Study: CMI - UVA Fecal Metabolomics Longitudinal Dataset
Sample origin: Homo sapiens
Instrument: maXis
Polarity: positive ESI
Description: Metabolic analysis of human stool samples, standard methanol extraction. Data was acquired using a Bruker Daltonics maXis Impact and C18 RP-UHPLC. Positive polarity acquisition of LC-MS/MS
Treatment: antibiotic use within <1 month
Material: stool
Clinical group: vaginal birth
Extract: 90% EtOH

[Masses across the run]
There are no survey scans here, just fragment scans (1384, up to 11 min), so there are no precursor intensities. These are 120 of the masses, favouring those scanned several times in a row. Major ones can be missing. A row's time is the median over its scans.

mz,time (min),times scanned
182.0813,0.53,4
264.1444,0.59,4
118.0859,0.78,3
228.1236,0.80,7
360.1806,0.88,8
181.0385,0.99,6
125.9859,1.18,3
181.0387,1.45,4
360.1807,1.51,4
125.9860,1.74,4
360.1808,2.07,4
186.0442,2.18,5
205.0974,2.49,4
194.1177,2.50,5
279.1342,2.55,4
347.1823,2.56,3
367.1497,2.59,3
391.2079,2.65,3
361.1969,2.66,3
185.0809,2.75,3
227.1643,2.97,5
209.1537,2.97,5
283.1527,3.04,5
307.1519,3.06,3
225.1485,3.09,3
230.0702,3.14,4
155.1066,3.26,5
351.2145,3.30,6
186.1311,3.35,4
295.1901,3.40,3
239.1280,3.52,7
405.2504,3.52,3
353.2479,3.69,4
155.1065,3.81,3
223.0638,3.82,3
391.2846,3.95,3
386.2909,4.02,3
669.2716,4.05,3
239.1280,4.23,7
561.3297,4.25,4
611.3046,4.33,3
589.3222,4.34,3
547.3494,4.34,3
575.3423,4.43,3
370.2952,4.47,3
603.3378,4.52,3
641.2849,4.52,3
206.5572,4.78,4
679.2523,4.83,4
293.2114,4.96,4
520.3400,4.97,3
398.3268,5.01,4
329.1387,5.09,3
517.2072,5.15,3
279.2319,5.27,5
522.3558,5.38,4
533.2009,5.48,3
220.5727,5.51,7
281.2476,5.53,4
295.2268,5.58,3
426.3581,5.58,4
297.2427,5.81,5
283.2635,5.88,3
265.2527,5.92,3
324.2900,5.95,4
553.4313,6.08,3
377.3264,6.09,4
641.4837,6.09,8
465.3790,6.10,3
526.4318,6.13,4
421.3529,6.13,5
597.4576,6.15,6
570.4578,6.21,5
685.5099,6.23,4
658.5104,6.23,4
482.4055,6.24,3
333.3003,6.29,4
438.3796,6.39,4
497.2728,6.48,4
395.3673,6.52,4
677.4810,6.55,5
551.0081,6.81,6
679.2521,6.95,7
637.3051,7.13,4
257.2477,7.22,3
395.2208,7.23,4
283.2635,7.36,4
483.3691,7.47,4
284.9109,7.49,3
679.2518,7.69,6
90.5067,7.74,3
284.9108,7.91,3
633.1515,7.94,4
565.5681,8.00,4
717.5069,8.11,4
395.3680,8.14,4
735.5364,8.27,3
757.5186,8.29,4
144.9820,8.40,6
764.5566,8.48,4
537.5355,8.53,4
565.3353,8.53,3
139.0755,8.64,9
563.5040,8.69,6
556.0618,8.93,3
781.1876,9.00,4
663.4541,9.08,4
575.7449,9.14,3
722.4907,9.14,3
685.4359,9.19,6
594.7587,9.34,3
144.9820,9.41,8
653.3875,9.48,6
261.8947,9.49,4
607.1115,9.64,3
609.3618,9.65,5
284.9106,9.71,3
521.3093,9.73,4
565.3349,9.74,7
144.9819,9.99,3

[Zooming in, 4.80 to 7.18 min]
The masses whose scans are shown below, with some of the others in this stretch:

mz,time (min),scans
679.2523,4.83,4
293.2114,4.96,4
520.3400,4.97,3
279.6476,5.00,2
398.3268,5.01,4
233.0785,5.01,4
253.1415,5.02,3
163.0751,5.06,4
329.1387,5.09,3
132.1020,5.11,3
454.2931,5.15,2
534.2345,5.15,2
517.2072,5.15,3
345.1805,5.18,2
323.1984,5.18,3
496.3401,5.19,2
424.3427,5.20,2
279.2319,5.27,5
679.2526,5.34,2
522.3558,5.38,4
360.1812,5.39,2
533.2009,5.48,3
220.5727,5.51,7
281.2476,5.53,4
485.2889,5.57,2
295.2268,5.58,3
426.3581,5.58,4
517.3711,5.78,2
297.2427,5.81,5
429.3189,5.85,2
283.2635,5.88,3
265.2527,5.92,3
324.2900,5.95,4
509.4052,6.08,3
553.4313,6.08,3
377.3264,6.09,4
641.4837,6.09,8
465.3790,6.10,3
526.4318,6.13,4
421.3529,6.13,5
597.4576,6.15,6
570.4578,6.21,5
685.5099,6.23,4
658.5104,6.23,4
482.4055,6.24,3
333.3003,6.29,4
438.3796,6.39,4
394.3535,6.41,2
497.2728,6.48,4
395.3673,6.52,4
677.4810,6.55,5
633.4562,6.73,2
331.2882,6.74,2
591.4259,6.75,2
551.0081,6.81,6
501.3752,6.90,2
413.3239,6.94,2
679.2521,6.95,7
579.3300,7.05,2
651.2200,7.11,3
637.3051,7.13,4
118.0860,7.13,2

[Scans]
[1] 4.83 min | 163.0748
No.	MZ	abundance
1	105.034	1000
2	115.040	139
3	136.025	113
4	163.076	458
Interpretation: Ion formula probably C10H11O2+. This scan alone may not settle the call. Confidence 0.65.
Chance of each structure: 0.24 Allyl benzoate, C=CCOC(=O)c1ccccc1 as [M+H]+; 0.07 Benzoylacetone, CC(=O)CC(=O)c1ccccc1 as [M+H]+; 0.04 3-hydroxypropyl benzoate, O=C(OCCCO)c1ccccc1 as [M+H-H2O]+; 0.65 not listed
Peaks: 105.034 C7H5O+; 163.076 precursor

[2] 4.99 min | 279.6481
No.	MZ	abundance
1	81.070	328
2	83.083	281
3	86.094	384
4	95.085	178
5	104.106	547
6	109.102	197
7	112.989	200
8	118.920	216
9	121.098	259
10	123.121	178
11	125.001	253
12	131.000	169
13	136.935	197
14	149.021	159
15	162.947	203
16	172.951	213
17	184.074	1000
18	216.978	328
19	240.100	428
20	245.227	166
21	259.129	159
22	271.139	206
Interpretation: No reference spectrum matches. Formula: undetermined.

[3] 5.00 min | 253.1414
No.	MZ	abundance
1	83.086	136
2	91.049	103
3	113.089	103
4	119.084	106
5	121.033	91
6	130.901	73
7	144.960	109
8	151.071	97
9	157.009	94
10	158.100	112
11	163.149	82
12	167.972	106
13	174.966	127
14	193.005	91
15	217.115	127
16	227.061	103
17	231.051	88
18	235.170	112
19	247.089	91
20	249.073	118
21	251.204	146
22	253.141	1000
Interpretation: Ion formula probably C12H22NaO4+. This scan alone may not settle the call.

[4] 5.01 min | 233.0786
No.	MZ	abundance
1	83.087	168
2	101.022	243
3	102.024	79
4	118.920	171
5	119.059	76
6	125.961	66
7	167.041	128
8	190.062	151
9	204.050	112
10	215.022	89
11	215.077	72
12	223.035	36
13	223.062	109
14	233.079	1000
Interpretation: Ion formula probably C11H14NaO4+. This scan alone may not settle the call.

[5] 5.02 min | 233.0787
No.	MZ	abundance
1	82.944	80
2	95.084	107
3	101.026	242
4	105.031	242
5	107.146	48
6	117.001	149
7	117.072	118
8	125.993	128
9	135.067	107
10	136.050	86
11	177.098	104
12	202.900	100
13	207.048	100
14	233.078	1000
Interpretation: Ion formula probably C11H14NaO4+. This scan alone may not settle the call.

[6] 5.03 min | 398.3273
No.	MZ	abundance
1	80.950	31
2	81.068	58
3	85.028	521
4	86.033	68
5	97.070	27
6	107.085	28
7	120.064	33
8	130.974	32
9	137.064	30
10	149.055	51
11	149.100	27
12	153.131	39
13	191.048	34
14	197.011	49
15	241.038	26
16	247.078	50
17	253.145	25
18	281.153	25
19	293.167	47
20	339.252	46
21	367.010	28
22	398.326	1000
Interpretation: Ion formula probably C23H44NO4+. Confidence 0.56.
Peaks: 85.028 C4H5O2+; 107.085 C8H11+; 339.252 C20H35O4+; 398.326 precursor

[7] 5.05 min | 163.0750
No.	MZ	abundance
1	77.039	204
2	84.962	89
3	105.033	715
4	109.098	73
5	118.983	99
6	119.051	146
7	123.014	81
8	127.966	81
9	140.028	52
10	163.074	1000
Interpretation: The ion is C10H11O2+. This scan alone may not settle the call. Confidence 0.94.
Chance of each structure: 0.23 CC(C)C(=O)c1ccc(O)c(O)c1 as [M+H-H2O]+; 0.04 Allyl benzoate, C=CCOC(=O)c1ccccc1 as [M+H]+; 0.03 Benzoylacetone, CC(=O)CC(=O)c1ccccc1 as [M+H]+; 0.70 not listed
Peaks: 77.039 C6H5+; 105.033 C7H5O+; 163.074 precursor

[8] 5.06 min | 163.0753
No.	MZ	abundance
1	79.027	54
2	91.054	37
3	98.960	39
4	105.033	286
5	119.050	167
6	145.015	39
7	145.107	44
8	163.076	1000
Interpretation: The ion is C10H11O2+. This scan alone may not settle the call.

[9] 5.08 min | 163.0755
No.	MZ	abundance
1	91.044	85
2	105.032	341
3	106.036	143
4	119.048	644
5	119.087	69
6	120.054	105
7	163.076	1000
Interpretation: The ion is C10H11O2+. This scan alone may not settle the call.

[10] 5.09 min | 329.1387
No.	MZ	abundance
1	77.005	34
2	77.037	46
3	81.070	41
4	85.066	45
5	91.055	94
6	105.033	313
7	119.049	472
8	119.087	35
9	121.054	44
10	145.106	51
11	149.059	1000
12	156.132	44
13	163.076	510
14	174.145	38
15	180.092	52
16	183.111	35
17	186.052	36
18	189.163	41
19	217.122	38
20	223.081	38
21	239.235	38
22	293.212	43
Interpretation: Tentatively 2-(2-benzoyloxyethoxy)ethyl 4-methylbenzoate, Cc1ccc(C(=O)OCCOCCOC(=O)c2ccccc2)cc1 (C19H20O5, [M+H]+). Confidence 0.57. Class: Benzene and substituted derivatives.
Chance of each structure for C19H20O5 [M+H]+: 0.57 2-(2-benzoyloxyethoxy)ethyl 4-methylbenzoate, Cc1ccc(C(=O)OCCOCCOC(=O)c2ccccc2)cc1; 0.43 not listed
Peaks: 81.070 C6H9+; 85.066 C5H9O+; 91.055 C7H7+; 105.033 C7H5O+; 119.049 C8H7O+; 149.059 C9H9O2+; 163.076 C10H11O2+

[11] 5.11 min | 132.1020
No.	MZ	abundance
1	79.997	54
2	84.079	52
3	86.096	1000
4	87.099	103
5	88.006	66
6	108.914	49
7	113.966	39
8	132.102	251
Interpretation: [M+H]+ of C6H13NO2; a weak lead is Leucine, CC(C)CC(N)C(=O)O or something close to it. Confidence 0.51. Class: Carboxylic acids and derivatives.
Peaks: 86.096 C5H12N+; 132.102 precursor

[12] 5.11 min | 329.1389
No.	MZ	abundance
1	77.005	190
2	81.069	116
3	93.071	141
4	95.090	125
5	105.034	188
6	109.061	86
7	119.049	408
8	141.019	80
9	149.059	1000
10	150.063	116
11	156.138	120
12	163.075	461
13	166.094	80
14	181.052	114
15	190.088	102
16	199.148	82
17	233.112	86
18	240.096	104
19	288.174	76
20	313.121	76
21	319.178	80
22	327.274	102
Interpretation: Ion formula probably C19H21O5+. Confidence 0.64.
Peaks: 81.069 C6H9+; 93.071 C7H9+; 119.049 C8H7O+; 149.059 C9H9O2+; 163.075 C10H11O2+; 199.148 C15H19+

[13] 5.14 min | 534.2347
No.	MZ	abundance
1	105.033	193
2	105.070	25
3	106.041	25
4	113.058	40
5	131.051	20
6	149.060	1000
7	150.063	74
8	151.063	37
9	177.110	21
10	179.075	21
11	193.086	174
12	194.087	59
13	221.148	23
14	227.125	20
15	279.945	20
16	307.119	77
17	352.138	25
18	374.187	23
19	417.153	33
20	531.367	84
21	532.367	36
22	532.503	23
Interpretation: Likely formula C27H32O10 ([M+NH4]+, ion C27H36NO10+). This scan alone may not settle the call. Confidence 0.86.
Chance of each structure for C27H32O10 [M+NH4]+: 0.13 O=C(CCCC(=O)OCCOCCOC(=O)c1ccccc1)OCCOCCOC(=O)c1ccccc1 (in silico); 0.03 CC(CC(=O)OCCOCCOC(=O)c1ccccc1)C(=O)OCCOCCOC(=O)c1ccccc1 (in silico); 0.84 not listed
Peaks: 105.033 C7H5O+; 149.060 C9H9O2+; 193.086 C11H13O3+

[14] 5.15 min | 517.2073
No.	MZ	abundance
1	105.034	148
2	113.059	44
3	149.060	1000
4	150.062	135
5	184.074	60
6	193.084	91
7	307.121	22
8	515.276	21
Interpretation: Comes out with scan 13, and together they fit one molecule, C27H32O10, as [M+NH4]+ there and [M+H]+ here. So this ion is probably C27H33O10+.
Peaks: 105.034 C7H5O+; 113.059 C6H9O2+; 149.060 C9H9O2+

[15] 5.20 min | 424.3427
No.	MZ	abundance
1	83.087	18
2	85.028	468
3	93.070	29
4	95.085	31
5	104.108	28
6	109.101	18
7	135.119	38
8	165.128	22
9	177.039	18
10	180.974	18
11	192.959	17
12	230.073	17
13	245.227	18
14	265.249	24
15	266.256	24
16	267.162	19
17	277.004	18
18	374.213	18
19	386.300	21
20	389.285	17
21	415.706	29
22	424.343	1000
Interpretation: The ion is C25H46NO4+. Confidence 0.96. Class: Fatty Acyls.
Peaks: 85.028 C4H5O2+; 93.070 C7H9+; 95.085 C7H11+; 165.128 C11H17O+

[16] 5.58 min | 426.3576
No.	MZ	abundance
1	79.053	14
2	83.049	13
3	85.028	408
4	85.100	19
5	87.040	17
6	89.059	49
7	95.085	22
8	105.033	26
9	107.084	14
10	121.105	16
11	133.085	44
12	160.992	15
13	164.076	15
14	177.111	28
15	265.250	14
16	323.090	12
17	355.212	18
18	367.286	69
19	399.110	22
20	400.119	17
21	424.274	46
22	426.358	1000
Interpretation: The ion is C25H48NO4+. Confidence 1.00. Class: Fatty Acyls.
Peaks: 85.028 C4H5O2+; 95.085 C7H11+; 105.033 C7H5O+; 426.358 precursor

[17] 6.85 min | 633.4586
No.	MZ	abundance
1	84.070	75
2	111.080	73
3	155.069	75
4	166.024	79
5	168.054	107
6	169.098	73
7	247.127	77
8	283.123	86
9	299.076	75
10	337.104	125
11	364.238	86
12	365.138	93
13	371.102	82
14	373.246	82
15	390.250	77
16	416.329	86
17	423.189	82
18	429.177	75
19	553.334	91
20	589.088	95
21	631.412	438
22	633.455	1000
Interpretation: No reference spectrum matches. Formula: undetermined. By mass alone: 166.024 C6H4N3O3+.

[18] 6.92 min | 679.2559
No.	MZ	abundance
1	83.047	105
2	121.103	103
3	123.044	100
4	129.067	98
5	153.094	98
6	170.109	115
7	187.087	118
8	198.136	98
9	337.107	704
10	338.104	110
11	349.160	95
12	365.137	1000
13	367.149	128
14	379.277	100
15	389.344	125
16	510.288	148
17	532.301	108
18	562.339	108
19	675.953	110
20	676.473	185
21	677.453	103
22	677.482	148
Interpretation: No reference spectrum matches. Formula: undetermined. By mass alone: 123.044 C7H7O2+.

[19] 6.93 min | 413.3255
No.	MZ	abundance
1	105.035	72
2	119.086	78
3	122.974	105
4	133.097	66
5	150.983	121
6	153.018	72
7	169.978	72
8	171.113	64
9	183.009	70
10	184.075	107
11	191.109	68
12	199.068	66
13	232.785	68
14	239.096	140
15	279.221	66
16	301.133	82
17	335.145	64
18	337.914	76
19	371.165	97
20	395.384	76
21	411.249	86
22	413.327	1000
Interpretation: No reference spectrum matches. Formula: undetermined. By mass alone: 171.113 C8H15N2O2+, 133.097 C5H13N2O2+, 119.086 C9H11+.

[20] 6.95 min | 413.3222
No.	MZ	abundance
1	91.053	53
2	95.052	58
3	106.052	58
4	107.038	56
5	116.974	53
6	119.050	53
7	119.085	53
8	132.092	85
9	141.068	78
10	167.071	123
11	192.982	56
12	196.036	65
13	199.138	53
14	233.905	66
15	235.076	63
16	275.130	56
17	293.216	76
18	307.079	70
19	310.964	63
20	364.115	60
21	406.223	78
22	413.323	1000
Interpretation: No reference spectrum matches. Formula: undetermined. By mass alone: 167.071 C9H11O3+, 119.085 C9H11+.

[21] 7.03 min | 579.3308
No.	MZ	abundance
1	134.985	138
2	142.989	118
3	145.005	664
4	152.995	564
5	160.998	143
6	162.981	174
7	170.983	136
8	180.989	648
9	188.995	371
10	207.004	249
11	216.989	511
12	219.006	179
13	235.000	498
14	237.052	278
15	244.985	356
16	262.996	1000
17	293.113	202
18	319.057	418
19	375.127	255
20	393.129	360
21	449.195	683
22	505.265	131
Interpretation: Ion formula probably C28H52O10P+. Confidence 0.67.
Peaks: 134.985 C3H4O4P+; 142.989 C5H4O3P+; 145.005 C5H6O3P+; 152.995 C3H6O5P+; 170.983 C6H4O4P+; 180.989 C4H6O6P+; 188.995 C6H6O5P+; 216.989 C7H6O6P+; 219.006 C7H8O6P+; 235.000 C7H8O7P+; 237.052 C8H14O6P+; 244.985 C8H6O7P+; 262.996 C8H8O8P+

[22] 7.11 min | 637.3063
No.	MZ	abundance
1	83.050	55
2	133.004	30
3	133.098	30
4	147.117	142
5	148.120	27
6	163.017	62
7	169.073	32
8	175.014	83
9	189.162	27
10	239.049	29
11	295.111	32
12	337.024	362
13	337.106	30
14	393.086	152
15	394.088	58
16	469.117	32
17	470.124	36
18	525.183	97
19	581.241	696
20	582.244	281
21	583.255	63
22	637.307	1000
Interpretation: Ion formula probably C33H51O8P2+. Confidence 0.58.
Chance of each structure for C33H50O8P2 [M+H]+: 0.47 CC(C)(C)c1ccc(OP2(=O)OCC3(CO2)COP(=O)(Oc2ccc(C(C)(C)C)cc2C(C)(C)C)OC3)c(C(C)(C)C)c1; 0.53 not listed
Peaks: 133.004 C4H6O3P+; 147.117 C11H15+; 295.111 C22H15O+; 337.024 C11H15O8P2+; 337.106 C20H17O5+; 393.086 C15H23O8P2+; 469.117 C21H27O8P2+; 581.241 C29H43O8P2+; 637.307 precursor

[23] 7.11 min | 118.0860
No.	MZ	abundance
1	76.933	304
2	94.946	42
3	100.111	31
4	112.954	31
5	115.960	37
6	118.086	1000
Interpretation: The ion is C5H12NO2+. This scan alone may not settle the call.

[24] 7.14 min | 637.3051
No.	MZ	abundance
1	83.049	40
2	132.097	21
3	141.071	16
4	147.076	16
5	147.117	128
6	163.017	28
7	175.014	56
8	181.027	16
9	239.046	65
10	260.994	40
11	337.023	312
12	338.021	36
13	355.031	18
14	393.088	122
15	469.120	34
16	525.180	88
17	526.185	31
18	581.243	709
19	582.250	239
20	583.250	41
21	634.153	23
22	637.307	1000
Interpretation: Ion formula probably C33H51O8P2+. Confidence 0.70.
Chance of each structure for C33H50O8P2 [M+H]+: 0.48 CC(C)(C)c1ccc(OP2(=O)OCC3(CO2)COP(=O)(Oc2ccc(C(C)(C)C)cc2C(C)(C)C)OC3)c(C(C)(C)C)c1; 0.52 not listed
Peaks: 83.049 C5H7O+; 147.117 C11H15+; 175.014 C6H8O4P+; 239.046 C11H12O4P+; 337.023 C11H15O8P2+; 525.180 C25H35O8P2+; 581.243 C29H43O8P2+; 582.250 C29H44O8P2+•; 637.307 precursor

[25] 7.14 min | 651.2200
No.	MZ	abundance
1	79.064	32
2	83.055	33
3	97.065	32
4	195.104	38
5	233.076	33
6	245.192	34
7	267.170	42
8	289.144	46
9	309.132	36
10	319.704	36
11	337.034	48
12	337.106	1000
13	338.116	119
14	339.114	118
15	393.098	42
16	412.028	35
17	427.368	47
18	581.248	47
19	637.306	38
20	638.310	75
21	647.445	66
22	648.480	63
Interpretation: The ion is C36H36NaO10+. This scan alone may not settle the call. Confidence 0.96.
Peaks: 289.144 C17H21O4+; 337.106 C20H17O5+; 338.116 C20H18O5+•

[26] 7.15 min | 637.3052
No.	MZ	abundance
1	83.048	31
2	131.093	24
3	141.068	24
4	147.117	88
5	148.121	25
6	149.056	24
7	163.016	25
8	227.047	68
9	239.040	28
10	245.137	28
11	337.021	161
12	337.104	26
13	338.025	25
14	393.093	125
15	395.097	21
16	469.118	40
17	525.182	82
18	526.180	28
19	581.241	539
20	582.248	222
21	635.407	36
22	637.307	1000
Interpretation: Ion formula probably C33H51O8P2+. Confidence 0.58.
Chance of each structure for C33H50O8P2 [M+H]+: 0.47 CC(C)(C)c1ccc(OP2(=O)OCC3(CO2)COP(=O)(Oc2ccc(C(C)(C)C)cc2C(C)(C)C)OC3)c(C(C)(C)C)c1; 0.53 not listed
Peaks: 83.048 C5H7O+; 141.068 C4H14O3P+; 147.117 C11H15+; 163.016 C5H8O4P+; 227.047 C10H12O4P+; 245.137 C12H21O5+; 469.118 C21H27O8P2+; 581.241 C29H43O8P2+; 637.307 precursor

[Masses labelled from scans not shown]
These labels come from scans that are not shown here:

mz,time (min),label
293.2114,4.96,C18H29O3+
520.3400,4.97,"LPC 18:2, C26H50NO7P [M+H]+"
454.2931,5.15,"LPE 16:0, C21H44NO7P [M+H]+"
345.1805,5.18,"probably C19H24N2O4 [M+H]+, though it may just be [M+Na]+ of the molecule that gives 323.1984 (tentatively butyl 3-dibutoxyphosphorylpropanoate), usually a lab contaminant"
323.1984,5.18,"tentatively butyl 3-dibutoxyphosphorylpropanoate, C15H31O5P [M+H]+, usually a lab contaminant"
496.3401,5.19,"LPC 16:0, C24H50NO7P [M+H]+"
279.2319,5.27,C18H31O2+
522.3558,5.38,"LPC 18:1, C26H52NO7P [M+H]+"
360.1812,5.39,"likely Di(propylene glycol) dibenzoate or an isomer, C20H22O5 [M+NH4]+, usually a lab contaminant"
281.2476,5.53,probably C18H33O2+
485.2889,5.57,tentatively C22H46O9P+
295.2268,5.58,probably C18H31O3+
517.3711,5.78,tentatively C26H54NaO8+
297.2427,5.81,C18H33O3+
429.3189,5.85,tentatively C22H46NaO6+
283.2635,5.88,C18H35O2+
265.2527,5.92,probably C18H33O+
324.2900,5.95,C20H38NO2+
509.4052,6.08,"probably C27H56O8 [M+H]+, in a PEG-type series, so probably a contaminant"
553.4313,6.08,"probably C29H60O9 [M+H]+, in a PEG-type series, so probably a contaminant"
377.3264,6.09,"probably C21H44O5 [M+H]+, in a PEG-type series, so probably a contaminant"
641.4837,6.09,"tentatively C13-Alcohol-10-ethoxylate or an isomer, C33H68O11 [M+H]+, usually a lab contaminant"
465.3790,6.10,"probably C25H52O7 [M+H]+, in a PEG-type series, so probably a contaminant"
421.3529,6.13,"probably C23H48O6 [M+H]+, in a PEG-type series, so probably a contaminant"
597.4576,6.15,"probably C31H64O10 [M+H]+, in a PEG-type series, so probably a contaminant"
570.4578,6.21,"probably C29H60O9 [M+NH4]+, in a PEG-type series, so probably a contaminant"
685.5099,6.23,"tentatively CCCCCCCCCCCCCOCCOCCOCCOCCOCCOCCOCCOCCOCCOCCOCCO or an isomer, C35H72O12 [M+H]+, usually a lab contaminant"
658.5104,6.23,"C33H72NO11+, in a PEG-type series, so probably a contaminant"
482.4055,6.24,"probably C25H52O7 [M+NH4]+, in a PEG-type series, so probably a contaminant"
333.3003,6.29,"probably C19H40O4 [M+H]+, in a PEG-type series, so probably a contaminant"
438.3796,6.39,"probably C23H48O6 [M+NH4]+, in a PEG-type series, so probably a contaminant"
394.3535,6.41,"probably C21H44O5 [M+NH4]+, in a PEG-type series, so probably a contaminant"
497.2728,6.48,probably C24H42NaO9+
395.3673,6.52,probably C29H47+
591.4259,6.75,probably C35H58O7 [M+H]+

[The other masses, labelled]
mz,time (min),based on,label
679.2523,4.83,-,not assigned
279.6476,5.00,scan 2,not assigned
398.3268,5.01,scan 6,tentatively C23H44NO4+
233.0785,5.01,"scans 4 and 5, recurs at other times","tentatively C11H14NaO4+ (perhaps background, or a peak's tail)"
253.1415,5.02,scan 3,tentatively C12H22NaO4+
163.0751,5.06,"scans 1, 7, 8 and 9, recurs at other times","tentatively C10H11O2+ (perhaps background, or a peak's tail)"
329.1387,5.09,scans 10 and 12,"tentatively 2-(2-benzoyloxyethoxy)ethyl 4-methylbenzoate, C19H20O5 [M+H]+, usually a lab contaminant"
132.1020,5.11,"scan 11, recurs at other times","tentatively Leucine or an isomer, C6H13NO2 [M+H]+ (perhaps background, or a peak's tail)"
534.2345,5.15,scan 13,probably C27H32O10 [M+NH4]+
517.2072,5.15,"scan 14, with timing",probably [M+H]+ of the molecule that gives 534.2345 (C27H32O10)
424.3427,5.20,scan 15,C25H46NO4+
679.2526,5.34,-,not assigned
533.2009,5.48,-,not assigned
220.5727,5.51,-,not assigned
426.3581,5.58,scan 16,C25H48NO4+
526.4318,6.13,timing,"probably [M+NH4]+ of the molecule that gives 509.4052 (C27H56O8), in a PEG-type series, so probably a contaminant"
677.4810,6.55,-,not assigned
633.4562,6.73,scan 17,not assigned
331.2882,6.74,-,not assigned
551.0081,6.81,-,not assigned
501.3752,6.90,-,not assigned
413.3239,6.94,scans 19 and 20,not assigned
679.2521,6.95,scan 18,not assigned
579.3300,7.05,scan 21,tentatively C28H52O10P+
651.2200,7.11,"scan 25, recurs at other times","probably C36H36NaO10+ (perhaps background, or a peak's tail)"
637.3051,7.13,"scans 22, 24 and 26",tentatively C33H51O8P2+
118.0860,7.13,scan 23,probably C5H12NO2+

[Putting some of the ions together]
- At 5.15 min, 2 masses probably come from one molecule, C27H32O10: 534.2345 [M+NH4]+ and 517.2072 [M+H]+.
- At 6.08 min, 2 masses probably come from one molecule, C27H56O8, in a PEG-type series, so probably a contaminant: 509.4052 [M+H]+ and 526.4318 [M+NH4]+.